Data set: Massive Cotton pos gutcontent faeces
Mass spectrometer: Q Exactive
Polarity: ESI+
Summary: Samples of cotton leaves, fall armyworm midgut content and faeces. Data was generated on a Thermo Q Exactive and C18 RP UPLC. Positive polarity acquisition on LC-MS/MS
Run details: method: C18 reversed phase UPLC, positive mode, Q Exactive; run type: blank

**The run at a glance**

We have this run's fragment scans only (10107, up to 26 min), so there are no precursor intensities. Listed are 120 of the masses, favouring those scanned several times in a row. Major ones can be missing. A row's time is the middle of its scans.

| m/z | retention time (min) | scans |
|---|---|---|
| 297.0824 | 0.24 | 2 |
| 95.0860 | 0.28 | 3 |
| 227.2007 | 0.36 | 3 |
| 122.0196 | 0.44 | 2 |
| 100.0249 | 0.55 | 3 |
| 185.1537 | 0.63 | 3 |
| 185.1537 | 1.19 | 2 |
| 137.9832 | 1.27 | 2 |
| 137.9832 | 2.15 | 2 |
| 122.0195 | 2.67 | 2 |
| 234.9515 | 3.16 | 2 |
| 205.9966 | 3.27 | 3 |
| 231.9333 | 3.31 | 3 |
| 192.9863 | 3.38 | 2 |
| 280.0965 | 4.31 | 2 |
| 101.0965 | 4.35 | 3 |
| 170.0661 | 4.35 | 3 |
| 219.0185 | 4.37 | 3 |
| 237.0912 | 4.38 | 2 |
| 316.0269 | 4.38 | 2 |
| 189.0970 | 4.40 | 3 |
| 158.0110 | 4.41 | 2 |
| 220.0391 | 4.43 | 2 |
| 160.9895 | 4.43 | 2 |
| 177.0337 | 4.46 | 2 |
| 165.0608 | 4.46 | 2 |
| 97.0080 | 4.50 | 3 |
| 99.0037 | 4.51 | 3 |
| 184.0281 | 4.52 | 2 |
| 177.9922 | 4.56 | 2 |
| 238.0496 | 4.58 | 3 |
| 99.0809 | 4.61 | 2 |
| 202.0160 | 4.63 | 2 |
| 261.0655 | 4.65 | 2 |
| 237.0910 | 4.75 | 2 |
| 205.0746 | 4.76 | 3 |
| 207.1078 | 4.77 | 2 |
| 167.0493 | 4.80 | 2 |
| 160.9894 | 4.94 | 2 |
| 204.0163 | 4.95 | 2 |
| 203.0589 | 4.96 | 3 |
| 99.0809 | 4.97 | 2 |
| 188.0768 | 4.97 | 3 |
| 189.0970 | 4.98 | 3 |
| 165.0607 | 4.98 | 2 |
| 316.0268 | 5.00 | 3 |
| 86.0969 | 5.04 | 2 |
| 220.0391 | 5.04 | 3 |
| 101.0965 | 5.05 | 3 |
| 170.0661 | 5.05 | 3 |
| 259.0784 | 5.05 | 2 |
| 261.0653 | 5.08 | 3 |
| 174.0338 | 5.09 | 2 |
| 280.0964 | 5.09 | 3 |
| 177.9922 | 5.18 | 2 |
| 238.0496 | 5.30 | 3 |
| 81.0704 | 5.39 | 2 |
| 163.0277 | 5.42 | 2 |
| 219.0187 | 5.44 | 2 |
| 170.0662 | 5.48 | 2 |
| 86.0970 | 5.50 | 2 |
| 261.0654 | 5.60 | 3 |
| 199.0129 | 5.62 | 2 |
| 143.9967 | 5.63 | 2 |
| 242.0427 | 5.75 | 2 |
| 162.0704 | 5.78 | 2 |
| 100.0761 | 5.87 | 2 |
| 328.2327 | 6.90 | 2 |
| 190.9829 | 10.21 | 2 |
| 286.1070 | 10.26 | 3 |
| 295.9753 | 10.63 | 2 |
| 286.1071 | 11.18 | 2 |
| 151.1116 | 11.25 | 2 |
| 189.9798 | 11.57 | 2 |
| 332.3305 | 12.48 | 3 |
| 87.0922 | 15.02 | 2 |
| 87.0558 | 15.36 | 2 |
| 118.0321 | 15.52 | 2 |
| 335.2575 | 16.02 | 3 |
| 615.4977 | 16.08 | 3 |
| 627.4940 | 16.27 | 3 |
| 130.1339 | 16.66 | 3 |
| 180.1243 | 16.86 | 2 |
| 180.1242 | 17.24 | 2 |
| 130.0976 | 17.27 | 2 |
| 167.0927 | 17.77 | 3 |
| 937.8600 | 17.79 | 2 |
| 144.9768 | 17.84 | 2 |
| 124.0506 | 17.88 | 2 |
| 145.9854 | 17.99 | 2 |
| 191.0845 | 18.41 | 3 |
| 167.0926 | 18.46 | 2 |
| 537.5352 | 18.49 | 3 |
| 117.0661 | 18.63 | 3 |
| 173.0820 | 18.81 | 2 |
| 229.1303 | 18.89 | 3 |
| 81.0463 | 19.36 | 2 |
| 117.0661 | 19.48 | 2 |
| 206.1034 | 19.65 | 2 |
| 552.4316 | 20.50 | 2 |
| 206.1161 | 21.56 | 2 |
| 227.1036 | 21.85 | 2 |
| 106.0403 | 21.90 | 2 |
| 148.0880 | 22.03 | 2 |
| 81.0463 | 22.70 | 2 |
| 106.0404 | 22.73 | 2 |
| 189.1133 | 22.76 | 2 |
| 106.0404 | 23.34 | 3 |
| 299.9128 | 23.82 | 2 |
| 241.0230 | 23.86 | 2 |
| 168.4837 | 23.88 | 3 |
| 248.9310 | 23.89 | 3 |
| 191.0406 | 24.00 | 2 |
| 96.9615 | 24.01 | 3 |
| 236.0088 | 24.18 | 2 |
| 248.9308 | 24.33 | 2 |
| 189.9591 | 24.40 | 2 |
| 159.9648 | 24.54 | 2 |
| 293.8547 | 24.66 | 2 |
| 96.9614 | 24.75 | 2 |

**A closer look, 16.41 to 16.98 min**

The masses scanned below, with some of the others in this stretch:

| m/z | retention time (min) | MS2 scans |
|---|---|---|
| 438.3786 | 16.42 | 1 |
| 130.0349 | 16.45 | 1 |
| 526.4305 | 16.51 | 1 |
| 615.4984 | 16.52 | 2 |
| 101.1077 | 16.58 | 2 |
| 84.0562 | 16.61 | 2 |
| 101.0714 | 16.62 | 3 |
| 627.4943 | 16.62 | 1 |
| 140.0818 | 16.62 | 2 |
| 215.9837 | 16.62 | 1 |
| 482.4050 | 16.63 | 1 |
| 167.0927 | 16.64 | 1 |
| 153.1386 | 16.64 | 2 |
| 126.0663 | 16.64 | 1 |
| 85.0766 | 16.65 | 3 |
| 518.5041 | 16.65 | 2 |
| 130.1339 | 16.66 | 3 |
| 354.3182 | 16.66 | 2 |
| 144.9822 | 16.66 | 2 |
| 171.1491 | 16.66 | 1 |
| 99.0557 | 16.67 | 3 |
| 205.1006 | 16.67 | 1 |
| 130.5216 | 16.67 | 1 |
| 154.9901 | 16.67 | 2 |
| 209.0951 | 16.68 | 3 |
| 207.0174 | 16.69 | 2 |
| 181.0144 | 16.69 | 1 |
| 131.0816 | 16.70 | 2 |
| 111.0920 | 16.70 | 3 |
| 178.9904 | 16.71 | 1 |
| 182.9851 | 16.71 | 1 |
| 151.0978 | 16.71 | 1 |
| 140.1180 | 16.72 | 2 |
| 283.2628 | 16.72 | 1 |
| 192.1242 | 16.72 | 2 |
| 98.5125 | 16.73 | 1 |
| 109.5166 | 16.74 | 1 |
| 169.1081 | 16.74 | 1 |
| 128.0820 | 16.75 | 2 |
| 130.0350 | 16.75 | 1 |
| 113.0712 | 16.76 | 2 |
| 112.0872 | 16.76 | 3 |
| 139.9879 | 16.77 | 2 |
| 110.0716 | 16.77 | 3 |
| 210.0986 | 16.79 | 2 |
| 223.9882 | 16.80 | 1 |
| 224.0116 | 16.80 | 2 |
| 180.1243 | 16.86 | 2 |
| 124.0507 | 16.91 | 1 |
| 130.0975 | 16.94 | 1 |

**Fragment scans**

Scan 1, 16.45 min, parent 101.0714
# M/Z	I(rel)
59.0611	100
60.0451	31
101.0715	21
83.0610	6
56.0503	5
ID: The ion is C4H9N2O+. Confidence 0.95.
Assigned peaks:
- m/z 101.0715 precursor
- m/z 83.0610 C4H7N2+ (H2O lost)
- m/z 60.0451 C2H6NO+ (C2H3N lost)
- m/z 59.0611 C2H7N2+ (C2H2O lost)
- m/z 56.0503 C3H6N+ (CH3NO lost)

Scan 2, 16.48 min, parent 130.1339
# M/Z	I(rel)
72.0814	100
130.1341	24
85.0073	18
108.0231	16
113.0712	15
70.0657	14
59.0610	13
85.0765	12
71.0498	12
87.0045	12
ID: C6H16N3+; most likely C6H15N3 as [M+H]+. No structure assigned. Confidence 0.96. Class: Organonitrogen compounds.
Assigned peaks:
- m/z 130.1341 precursor
- m/z 85.0765 C4H9N2+ (C2H7N lost)
- m/z 72.0814 C4H10N+ (C2H6N2 lost)
- m/z 70.0657 C4H8N+ (C2H8N2 lost)
- m/z 59.0610 C2H7N2+ (C4H9N lost)
Chance of each structure for C6H15N3 [M+H]+:
- N'-(4-aminobutyl)ethanimidamide, CC(N)=NCCCCN (in silico) (8%)
- N=CCNCCCCN (in silico) (4%)
- none of these (88%)

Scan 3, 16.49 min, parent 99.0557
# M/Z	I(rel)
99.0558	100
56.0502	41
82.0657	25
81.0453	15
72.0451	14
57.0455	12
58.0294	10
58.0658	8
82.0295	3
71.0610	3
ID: C4H7N2O+; most likely C4H6N2O as [M+H]+. No structure assigned. Confidence 0.91.
Assigned peaks:
- m/z 99.0558 precursor
- m/z 82.0295 C4H4NO+ (NH3 lost)
- m/z 81.0453 C4H5N2+ (H2O lost)
- m/z 72.0451 C3H6NO+ (HCN lost)
- m/z 71.0610 C3H7N2+ (CO lost)
- m/z 58.0294 C2H4NO+ (C2H3N lost)
- m/z 57.0455 C2H5N2+ (C2H2O lost)
- m/z 56.0502 C3H6N+ (HNCO lost)

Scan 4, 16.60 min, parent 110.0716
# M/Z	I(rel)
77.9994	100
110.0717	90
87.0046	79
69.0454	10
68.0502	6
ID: Tentative composition C5H8N3+. A better scan would help confirm this. Some main peaks are unassigned, so the spectrum may be mixed.

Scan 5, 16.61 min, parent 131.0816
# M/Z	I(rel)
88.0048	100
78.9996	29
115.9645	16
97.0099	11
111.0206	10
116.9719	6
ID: Tentative composition C5H11N2O2+. Another ion of the same compound would help confirm this. Some main peaks are unassigned, so the spectrum may be mixed.

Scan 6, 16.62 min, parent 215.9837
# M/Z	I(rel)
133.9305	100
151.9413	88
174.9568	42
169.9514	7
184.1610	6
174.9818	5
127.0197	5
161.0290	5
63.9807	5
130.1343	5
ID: Reads as inorganic or metal-containing ion. Confidence 0.80.

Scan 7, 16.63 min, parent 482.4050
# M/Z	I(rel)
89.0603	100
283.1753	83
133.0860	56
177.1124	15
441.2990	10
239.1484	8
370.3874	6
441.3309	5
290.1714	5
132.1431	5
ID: C25H56NO7+; most likely C25H52O7 as [M+NH4]+. No structure assigned. Confidence 0.87. Class: Organooxygen compounds.
Assigned peaks:
- m/z 283.1753 C12H27O7+
Chance of each structure for C25H52O7 [M+NH4]+:
- CCCCCCCCCCCCCOCCOCCOCCOCCOCCOCCO (27%)
- CCCCCCCCCCCC(C)OCCOCCOCCOCCOCCOCCO (in silico) (8%)
- none of these (65%)

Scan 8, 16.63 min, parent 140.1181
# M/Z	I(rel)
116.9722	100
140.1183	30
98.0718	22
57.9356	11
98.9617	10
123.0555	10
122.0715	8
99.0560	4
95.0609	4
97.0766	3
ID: Tentative composition C7H14N3+. Some main peaks are unassigned, so the spectrum may be mixed.

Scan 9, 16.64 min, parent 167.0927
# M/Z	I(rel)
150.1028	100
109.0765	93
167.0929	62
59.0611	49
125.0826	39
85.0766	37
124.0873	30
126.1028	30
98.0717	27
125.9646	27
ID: C7H11N4O+; most likely C7H10N4O as [M+H]+. No structure assigned. Confidence 0.86.
Assigned peaks:
- m/z 167.0929 precursor
- m/z 125.0826 C5H9N4+ (C2H2O lost)
- m/z 124.0873 C6H10N3+ (HNCO lost)
- m/z 109.0765 C6H9N2+ (CH2N2O lost)
- m/z 98.0717 C4H8N3+ (C3H3NO lost)
- m/z 85.0766 C4H9N2+ (C3H2N2O lost)
- m/z 59.0611 C2H7N2+
Chance of each structure for C7H10N4O [M+H]+:
- N-(4-amino-2-methylpyrimidin-5-yl)acetamide, CC(=O)Nc1cnc(C)nc1N (35%)
- 4-amino-5-formamidomethyl-2-methylpyrimidine, Cc1ncc(CNC=O)c(N)n1 (4%)
- none of these (61%)

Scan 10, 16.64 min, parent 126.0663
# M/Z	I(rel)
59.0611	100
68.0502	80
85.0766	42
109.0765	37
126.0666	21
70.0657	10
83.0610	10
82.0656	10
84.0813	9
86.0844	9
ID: C5H8N3O+; most likely C5H7N3O as [M+H]+. No structure assigned. Confidence 0.79.
Assigned peaks:
- m/z 126.0666 precursor
- m/z 83.0610 C4H7N2+ (HNCO lost)
- m/z 70.0657 C4H8N+ (CN2O lost)
- m/z 68.0502 C4H6N+ (CH2N2O lost)
- m/z 59.0611 C2H7N2+ (C3HNO lost)

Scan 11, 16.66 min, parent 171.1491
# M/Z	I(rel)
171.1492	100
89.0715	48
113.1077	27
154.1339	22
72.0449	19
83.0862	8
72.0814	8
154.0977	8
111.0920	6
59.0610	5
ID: Tentatively 3-Cyclohexyl-1,1-dimethylurea, CN(C)C(=O)NC1CCCCC1 (C9H18N2O, [M+H]+). Confidence 0.66.
Assigned peaks:
- m/z 171.1492 precursor
- m/z 113.1077 C6H13N2+ (C3H6O lost)
- m/z 111.0920 C6H11N2+ (C3H8O lost)
- m/z 89.0715 C3H9N2O+ (C6H10 lost)
- m/z 83.0862 C6H11+ (C3H8N2O lost)
- m/z 72.0814 C4H10N+ (C5H9NO lost)
- m/z 72.0449 C3H6NO+ (C6H13N lost)
- m/z 59.0610 C2H7N2+
Chance of each structure for C9H18N2O [M+H]+:
- 3-Cyclohexyl-1,1-dimethylurea, CN(C)C(=O)NC1CCCCC1 (66%)
- none of these (34%)

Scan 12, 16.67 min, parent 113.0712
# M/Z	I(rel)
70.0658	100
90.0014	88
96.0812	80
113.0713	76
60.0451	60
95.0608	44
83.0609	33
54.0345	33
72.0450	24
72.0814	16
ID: C5H9N2O+; most likely C5H8N2O as [M+H]+. No structure assigned. Confidence 0.74.
Assigned peaks:
- m/z 113.0713 precursor
- m/z 95.0608 C5H7N2+ (H2O lost)
- m/z 83.0609 C4H7N2+ (CH2O lost)
- m/z 72.0450 C3H6NO+ (C2H3N lost)
- m/z 70.0658 C4H8N+ (HNCO lost)
- m/z 60.0451 C2H6NO+ (C3H3N lost)
- m/z 54.0345 C3H4N+ (C2H5NO lost)
Chance of each structure for C5H8N2O [M+H]+:
- 3-(2-oxoethylamino)propanenitrile, N#CCCNCC=O (13%)
- 2H-pyrimidin-1-ylmethanol, OCN1C=CC=NC1 (9%)
- none of these (78%)

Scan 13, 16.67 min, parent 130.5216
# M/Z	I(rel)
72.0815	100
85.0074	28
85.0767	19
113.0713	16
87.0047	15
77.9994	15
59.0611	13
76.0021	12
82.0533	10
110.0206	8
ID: Unknown.

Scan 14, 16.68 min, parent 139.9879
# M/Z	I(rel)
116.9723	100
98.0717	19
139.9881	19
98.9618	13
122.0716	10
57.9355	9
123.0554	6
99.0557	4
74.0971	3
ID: Unknown.

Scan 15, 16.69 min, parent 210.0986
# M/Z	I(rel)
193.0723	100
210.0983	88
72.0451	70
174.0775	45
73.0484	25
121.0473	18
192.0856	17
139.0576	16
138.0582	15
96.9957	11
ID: Tentative composition C7H16NO6+. Confidence 0.85.
Assigned peaks:
- m/z 210.0983 precursor
- m/z 193.0723 C7H13O6+ (NH3 lost)
- m/z 174.0775 C7H12NO4+ (2 H2O lost)
- m/z 72.0451 C3H6NO+

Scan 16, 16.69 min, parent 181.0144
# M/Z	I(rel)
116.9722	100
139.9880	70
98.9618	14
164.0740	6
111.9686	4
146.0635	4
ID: Reads as inorganic or metal-containing ion. Confidence 0.80.

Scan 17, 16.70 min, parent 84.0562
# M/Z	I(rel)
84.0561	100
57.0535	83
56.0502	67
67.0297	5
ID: C3H6N3+; most likely C3H5N3 as [M+H]+. No structure assigned.

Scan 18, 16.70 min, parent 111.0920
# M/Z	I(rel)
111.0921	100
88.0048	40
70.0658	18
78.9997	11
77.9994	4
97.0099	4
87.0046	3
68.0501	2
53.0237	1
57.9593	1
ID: The ion is C6H11N2+. A better scan would help confirm this.

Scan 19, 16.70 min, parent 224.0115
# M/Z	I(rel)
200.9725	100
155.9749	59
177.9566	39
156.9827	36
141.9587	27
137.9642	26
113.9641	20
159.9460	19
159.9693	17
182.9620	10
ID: Reads as inorganic or metal-containing ion. Confidence 0.80.

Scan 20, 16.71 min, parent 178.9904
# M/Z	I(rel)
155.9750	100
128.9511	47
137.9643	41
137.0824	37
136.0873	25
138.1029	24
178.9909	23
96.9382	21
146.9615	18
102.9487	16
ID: Reads as inorganic or metal-containing ion. A better scan would help confirm this. Confidence 0.78.

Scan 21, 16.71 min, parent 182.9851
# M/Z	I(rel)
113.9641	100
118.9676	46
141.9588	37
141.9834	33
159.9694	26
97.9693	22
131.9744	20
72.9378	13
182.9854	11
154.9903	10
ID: Likely iron adduct ion: FeC5H7N2O2+. Confidence 0.93.

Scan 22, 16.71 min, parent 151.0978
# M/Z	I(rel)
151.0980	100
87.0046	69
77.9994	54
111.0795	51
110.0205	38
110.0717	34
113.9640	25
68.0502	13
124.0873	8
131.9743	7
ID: The ion is C7H11N4+.

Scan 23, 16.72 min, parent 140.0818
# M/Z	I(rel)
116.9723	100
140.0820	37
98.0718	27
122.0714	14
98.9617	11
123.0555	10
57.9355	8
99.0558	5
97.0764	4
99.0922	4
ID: C6H10N3O+; most likely C6H9N3O as [M+H]+. No structure assigned.

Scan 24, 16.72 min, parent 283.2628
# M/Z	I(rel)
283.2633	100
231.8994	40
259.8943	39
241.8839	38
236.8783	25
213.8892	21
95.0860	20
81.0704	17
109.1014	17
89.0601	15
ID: Tentative composition C18H35O2+. Some main peaks are unassigned, so the spectrum may be mixed.

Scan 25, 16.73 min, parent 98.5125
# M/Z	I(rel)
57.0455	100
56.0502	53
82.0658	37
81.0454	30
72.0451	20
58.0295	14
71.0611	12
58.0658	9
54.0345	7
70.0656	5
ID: Unknown.

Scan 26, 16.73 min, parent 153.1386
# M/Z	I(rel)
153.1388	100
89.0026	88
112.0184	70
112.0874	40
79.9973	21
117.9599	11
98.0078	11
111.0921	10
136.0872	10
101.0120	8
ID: The ion is C9H17N2+. Another ion of the same compound would help confirm this. Some main peaks are unassigned, so the spectrum may be mixed.

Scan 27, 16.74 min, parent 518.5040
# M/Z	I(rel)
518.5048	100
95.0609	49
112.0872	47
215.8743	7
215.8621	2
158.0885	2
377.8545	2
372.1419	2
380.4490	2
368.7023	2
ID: Tentatively CCCCCCCCCCCCCCCCCCCCCCCCCCCC(=O)NCCc1c[nH]cn1 or a related isomer (C33H63N3O, [M+H]+). Confidence 0.54. Class: Fatty Acyls. A better scan would help confirm this.
Assigned peaks:
- m/z 518.5048 precursor
- m/z 112.0872 C5H10N3+
- m/z 95.0609 C5H7N2+

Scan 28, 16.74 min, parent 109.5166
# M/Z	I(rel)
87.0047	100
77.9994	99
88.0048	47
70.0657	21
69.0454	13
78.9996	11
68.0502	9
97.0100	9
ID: No annotation.

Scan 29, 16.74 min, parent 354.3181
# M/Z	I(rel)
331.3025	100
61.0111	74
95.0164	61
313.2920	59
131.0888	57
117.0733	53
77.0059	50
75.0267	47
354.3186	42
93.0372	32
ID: Unknown.

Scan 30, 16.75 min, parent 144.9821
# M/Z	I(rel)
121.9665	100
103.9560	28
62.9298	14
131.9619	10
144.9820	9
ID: Reads as inorganic or metal-containing ion. Confidence 0.80.

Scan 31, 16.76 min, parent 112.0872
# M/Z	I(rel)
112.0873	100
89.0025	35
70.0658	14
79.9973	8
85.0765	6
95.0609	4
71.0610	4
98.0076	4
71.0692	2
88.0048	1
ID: C5H10N3+; most likely C5H9N3 as [M+H]+. No structure assigned.

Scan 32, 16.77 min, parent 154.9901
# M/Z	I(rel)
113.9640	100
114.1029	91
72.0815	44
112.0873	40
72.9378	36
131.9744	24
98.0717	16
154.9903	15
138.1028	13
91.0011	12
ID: Likely iron adduct ion: FeC4H7N2O+. A better scan would help confirm this. Confidence 0.93.

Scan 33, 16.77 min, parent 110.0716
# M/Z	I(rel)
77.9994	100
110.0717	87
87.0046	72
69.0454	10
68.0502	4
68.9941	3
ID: The ion is C5H8N3+. A better scan would help confirm this. Some main peaks are unassigned, so the spectrum may be mixed.

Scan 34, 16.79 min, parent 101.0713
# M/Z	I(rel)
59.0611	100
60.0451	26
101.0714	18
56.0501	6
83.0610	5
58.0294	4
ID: C4H9N2O+; most likely C4H8N2O as [M+H]+. No structure assigned. Confidence 0.80.
Assigned peaks:
- m/z 101.0714 precursor
- m/z 83.0610 C4H7N2+ (H2O lost)
- m/z 60.0451 C2H6NO+ (C2H3N lost)
- m/z 59.0611 C2H7N2+ (C2H2O lost)
- m/z 58.0294 C2H4NO+ (C2H5N lost)
- m/z 56.0501 C3H6N+ (CH3NO lost)

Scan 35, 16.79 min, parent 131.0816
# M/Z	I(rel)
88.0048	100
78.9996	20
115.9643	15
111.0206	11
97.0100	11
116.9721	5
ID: Tentative composition C5H11N2O2+. Another ion of the same compound would help confirm this. Some main peaks are unassigned, so the spectrum may be mixed.

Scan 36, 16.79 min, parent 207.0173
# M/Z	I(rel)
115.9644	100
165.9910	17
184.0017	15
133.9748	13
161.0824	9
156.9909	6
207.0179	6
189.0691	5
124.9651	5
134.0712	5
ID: Reads as inorganic or metal-containing ion. Confidence 0.80.

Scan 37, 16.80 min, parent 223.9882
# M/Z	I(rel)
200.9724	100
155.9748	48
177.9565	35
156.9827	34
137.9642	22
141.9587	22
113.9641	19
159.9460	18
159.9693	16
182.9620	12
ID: Reads as inorganic or metal-containing ion. Confidence 0.80.

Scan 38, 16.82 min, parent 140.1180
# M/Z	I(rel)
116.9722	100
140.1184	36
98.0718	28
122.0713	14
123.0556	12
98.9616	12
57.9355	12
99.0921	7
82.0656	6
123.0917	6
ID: Tentative composition C7H14N3+. Some main peaks are unassigned, so the spectrum may be mixed.

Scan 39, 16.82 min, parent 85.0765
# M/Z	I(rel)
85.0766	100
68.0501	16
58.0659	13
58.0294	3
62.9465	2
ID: C4H9N2+; most likely C4H8N2 as [M+H]+. No structure assigned. Confidence 0.84.
Assigned peaks:
- m/z 85.0766 precursor
- m/z 68.0501 C4H6N+ (NH3 lost)
- m/z 58.0659 C3H8N+ (HCN lost)

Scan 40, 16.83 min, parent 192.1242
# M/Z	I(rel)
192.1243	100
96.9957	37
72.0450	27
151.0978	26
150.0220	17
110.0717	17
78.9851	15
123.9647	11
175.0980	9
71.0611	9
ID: The ion is C9H14N5+. A better scan would help confirm this.

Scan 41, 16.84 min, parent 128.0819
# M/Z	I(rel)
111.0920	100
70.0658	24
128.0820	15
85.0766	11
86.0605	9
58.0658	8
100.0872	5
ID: Tentative composition C5H10N3O+. Some main peaks are unassigned, so the spectrum may be mixed.

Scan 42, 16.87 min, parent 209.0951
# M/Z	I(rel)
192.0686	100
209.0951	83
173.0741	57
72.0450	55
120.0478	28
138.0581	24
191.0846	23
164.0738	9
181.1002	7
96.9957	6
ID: Tentative composition C7H17N2O3S+. This spectrum alone may not be enough to confirm it. Confidence 0.83.
Assigned peaks:
- m/z 209.0951 precursor
- m/z 191.0846 C7H15N2O2S+ (H2O lost)
- m/z 173.0741 C7H13N2OS+ (2 H2O lost)
- m/z 164.0738 C6H14NO2S+ (CH3NO lost)
- m/z 138.0581 C4H12NO2S+ (C3H5NO lost)
- m/z 120.0478 C4H10NOS+ (C3H7NO2 lost)
- m/z 96.9957 CH5O3S+
- m/z 72.0450 C3H6NO+

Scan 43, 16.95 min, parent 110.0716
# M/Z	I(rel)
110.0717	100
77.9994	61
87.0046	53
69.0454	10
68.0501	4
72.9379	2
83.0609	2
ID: The ion is C5H8N3+. A better scan would help confirm this. Some main peaks are unassigned, so the spectrum may be mixed.

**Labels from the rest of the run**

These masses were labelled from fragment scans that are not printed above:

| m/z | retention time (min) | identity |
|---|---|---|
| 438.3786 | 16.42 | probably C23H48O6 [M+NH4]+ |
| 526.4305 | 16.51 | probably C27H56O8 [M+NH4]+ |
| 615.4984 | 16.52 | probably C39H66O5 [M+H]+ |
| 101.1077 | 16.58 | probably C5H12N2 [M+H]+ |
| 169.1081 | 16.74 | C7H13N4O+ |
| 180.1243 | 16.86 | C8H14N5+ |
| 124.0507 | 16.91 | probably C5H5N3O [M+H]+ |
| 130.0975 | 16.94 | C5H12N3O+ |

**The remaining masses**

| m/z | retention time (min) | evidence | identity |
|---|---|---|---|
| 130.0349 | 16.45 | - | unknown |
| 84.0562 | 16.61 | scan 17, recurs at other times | probably C3H5N3 [M+H]+ (perhaps background, or a peak's tail) |
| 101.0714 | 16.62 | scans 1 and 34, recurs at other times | probably C4H8N2O [M+H]+ (perhaps background, or a peak's tail) |
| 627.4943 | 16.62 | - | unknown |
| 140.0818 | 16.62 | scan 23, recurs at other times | probably C6H9N3O [M+H]+ (perhaps background, or a peak's tail) |
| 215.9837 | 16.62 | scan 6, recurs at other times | probably an inorganic or metal-containing ion (perhaps background, or a peak's tail) |
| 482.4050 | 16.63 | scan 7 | probably C25H52O7 [M+NH4]+ |
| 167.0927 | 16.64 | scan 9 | probably C7H10N4O [M+H]+ |
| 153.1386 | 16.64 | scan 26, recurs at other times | probably C9H17N2+ (the spectrum may be mixed) (perhaps background, or a peak's tail) |
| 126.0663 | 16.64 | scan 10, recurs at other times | probably C5H7N3O [M+H]+ (perhaps background, or a peak's tail) |
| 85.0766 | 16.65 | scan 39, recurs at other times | probably C4H8N2 [M+H]+ (perhaps background, or a peak's tail) |
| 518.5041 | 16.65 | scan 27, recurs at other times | tentatively CCCCCCCCCCCCCCCCCCCCCCCCCCCC(=O)NCCc1c[nH]cn1 or an isomer, C33H63N3O [M+H]+ (perhaps background, or a peak's tail) |
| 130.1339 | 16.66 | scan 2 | probably C6H15N3 [M+H]+ |
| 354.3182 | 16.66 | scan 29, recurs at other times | unknown (perhaps background, or a peak's tail) |
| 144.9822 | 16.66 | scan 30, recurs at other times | probably an inorganic or metal-containing ion (perhaps background, or a peak's tail) |
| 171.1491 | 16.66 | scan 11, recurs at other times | tentatively 3-Cyclohexyl-1,1-dimethylurea, C9H18N2O [M+H]+ (perhaps background, or a peak's tail) |
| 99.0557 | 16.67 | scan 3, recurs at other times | probably C4H6N2O [M+H]+ (perhaps background, or a peak's tail) |
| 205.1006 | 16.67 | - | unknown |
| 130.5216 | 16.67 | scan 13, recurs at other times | unknown (perhaps background, or a peak's tail) |
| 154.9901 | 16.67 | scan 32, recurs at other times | probably an iron adduct ion (perhaps background, or a peak's tail) |
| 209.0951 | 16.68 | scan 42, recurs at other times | tentatively C7H17N2O3S+ (perhaps background, or a peak's tail) |
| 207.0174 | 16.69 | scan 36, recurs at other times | probably an inorganic or metal-containing ion (perhaps background, or a peak's tail) |
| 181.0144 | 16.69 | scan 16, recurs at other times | probably an inorganic or metal-containing ion (perhaps background, or a peak's tail) |
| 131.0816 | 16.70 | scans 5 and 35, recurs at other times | tentatively C5H11N2O2+ (the spectrum may be mixed) (perhaps background, or a peak's tail) |
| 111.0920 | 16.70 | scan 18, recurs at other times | probably C6H11N2+ (perhaps background, or a peak's tail) |
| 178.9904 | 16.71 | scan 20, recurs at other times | probably an inorganic or metal-containing ion (perhaps background, or a peak's tail) |
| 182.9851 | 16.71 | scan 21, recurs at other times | probably an iron adduct ion (perhaps background, or a peak's tail) |
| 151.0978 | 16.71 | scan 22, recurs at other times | probably C7H11N4+ (perhaps background, or a peak's tail) |
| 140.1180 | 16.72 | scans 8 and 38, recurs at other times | tentatively C7H14N3+ (the spectrum may be mixed) (perhaps background, or a peak's tail) |
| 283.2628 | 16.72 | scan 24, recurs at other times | tentatively C18H35O2+ (the spectrum may be mixed) (perhaps background, or a peak's tail) |
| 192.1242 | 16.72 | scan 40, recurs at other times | probably C9H14N5+ (perhaps background, or a peak's tail) |
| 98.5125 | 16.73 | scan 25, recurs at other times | unknown (perhaps background, or a peak's tail) |
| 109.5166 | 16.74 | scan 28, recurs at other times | unknown (perhaps background, or a peak's tail) |
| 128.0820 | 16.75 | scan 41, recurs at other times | tentatively C5H10N3O+ (the spectrum may be mixed) (perhaps background, or a peak's tail) |
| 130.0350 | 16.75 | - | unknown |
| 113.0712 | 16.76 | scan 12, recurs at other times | probably C5H8N2O [M+H]+ (perhaps background, or a peak's tail) |
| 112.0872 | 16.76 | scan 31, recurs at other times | probably C5H9N3 [M+H]+ (perhaps background, or a peak's tail) |
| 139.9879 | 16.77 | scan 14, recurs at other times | unknown (perhaps background, or a peak's tail) |
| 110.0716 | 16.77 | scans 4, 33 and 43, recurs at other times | tentatively C5H8N3+ (the spectrum may be mixed) (perhaps background, or a peak's tail) |
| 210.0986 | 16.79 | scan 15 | tentatively C7H16NO6+ |
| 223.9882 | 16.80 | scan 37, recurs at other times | probably an inorganic or metal-containing ion (perhaps background, or a peak's tail) |
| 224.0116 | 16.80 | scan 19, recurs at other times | probably an inorganic or metal-containing ion (perhaps background, or a peak's tail) |